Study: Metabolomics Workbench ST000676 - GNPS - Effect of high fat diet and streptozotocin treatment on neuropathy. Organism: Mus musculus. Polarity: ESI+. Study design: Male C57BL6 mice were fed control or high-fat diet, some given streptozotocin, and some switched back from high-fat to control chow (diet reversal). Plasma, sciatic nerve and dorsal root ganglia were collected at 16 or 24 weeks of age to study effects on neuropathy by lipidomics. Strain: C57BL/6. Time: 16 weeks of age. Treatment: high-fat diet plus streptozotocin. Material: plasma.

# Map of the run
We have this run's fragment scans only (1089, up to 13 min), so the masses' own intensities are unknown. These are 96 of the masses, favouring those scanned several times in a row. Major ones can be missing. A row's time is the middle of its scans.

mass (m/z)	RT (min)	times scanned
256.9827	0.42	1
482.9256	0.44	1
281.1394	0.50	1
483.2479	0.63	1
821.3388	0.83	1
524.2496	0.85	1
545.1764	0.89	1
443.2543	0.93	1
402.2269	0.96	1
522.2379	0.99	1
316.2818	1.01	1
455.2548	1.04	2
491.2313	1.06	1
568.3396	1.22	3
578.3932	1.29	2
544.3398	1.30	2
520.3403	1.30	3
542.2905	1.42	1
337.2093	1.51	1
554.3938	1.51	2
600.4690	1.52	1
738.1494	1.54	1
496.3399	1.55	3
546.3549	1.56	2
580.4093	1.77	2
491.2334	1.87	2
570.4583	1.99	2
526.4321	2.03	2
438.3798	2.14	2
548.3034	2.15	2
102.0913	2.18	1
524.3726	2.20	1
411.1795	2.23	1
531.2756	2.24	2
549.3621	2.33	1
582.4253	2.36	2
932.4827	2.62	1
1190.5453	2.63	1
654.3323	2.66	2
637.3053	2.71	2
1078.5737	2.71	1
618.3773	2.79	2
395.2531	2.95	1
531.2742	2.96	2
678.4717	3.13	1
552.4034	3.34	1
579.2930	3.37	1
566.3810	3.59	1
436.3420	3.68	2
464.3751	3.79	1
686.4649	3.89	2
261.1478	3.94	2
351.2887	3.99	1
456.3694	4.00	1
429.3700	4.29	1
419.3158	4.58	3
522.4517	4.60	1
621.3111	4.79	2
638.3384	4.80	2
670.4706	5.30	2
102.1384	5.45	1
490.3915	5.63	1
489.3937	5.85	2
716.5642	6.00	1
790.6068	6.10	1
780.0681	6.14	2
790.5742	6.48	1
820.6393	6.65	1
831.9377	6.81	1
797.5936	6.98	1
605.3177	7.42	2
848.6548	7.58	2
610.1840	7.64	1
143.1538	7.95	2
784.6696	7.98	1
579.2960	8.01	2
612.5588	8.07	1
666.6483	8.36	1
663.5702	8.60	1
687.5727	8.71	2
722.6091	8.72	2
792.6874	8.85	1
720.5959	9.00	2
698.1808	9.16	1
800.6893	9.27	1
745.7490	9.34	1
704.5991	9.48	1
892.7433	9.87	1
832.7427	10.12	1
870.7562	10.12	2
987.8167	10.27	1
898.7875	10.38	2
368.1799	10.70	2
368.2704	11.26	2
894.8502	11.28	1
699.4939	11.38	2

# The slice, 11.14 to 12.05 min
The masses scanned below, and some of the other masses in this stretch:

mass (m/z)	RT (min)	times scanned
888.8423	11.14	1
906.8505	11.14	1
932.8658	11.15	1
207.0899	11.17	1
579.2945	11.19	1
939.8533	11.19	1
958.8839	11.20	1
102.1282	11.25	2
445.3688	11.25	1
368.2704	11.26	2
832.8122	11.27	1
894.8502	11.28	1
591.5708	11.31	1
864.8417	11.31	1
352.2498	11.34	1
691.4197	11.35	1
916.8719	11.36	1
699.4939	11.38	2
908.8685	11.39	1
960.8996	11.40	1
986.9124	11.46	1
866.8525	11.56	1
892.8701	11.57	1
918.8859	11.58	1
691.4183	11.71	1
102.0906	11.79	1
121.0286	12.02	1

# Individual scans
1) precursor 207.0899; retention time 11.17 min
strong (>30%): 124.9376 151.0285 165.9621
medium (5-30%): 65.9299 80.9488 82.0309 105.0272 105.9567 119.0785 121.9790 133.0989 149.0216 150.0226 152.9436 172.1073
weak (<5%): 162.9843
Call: Reads as calcium adduct ion (CaC8H18NONa+). Confidence 0.67.

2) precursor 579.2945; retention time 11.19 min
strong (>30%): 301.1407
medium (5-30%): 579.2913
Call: The ion is C32H44NaO8+. A better scan would help confirm this. Confidence 0.96.
Peak formulas, by exact mass: 301.1407 = C16H22NaO4+ | 579.2913 = precursor

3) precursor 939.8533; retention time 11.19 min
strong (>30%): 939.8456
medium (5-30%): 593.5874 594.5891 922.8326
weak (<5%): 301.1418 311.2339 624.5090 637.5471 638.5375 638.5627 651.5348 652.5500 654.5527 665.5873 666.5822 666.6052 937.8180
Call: Tentative composition C61H112NO5+. What was isolated is the M+1 isotope of that ion. Confidence 0.58.

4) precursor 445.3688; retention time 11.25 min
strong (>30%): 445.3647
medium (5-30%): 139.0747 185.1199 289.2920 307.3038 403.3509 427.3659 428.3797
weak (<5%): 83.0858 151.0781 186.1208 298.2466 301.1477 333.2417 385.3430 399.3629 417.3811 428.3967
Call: The ion is C29H49O3+. A better scan would help confirm this.

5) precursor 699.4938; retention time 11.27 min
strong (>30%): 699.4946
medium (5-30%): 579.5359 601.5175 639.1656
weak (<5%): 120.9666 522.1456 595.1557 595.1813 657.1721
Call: Likely formula C37H73O8P ([M+Na]+, ion C37H73NaO8P+). Confidence 0.81. Class: Glycerophospholipids.
Peak formulas, by exact mass: 579.5359 = C35H72NaO4+ (C2HO4P lost) | 601.5175 = C37H70NaO4+ (H3PO4 lost) | 699.4946 = precursor

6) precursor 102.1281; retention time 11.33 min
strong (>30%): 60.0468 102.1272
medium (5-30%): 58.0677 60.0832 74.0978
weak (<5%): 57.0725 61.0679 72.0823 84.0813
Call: Tentative composition C6H16N+. Much of the strong signal is not assigned to this ion.

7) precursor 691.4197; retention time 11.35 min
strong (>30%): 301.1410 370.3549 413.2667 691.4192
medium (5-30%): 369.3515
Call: Tentative composition C40H60NaO8+. Confidence 0.68.

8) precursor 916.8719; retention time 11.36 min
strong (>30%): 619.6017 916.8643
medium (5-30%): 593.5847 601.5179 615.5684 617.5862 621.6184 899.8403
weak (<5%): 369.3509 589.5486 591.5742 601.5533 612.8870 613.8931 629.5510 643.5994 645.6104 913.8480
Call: Tentative composition C59H114NO5+.
Peak formulas, by exact mass: 593.5847 = C39H77O3+ | 615.5684 = C41H75O3+ | 617.5862 = C41H77O3+ | 619.6017 = C41H79O3+ | 621.6184 = C41H81O3+ | 643.5994 = C43H79O3+ | 899.8403 = C59H111O5+ (NH3 lost) | 916.8643 = precursor

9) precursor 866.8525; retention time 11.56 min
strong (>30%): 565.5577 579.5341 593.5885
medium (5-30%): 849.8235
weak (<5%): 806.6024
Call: The ion is C55H112NO5+. Confidence 0.99. Class: Glycerolipids.
Peak formulas, by exact mass: 565.5577 = C37H73O3+ | 593.5885 = C39H77O3+ | 849.8235 = C55H109O5+ (NH3 lost)

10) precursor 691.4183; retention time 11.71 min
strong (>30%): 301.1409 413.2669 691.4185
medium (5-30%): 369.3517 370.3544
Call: Tentative composition C40H60NaO8+. Confidence 0.68.

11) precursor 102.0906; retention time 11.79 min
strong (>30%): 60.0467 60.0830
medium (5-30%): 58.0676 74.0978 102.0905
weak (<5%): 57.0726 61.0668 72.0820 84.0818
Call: Tentative composition C5H12NO+.

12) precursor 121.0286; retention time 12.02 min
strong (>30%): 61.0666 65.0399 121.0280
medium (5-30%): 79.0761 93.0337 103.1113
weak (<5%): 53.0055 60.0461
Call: The ion is C7H5O2+.

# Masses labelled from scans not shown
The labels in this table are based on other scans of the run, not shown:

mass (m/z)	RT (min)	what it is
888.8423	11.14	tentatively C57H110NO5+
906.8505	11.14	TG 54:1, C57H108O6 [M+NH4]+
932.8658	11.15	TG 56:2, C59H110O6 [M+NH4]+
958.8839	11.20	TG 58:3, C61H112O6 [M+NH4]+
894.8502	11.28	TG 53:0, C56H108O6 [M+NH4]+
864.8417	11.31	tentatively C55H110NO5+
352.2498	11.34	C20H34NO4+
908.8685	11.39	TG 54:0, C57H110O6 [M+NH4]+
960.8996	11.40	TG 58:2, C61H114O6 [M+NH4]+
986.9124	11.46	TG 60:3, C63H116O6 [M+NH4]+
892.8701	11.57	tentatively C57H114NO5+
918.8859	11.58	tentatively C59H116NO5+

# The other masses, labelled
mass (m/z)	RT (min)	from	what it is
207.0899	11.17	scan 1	probably a calcium adduct ion
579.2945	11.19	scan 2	probably C32H44NaO8+
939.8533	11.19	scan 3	perhaps an isotope peak of C61H112NO5+
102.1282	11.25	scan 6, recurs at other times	tentatively C6H16N+ (the spectrum may be mixed) (perhaps background, or a peak's tail)
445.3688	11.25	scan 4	probably C29H49O3+
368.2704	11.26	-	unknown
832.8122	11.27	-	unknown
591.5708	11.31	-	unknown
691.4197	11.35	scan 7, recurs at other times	tentatively C40H60NaO8+ (perhaps background, or a peak's tail)
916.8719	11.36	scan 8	tentatively C59H114NO5+
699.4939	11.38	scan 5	probably C37H73O8P [M+Na]+
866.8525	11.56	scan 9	C55H112NO5+
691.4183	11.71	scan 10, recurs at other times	tentatively C40H60NaO8+ (perhaps background, or a peak's tail)
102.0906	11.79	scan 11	tentatively C5H12NO+
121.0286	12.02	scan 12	probably C7H5O2+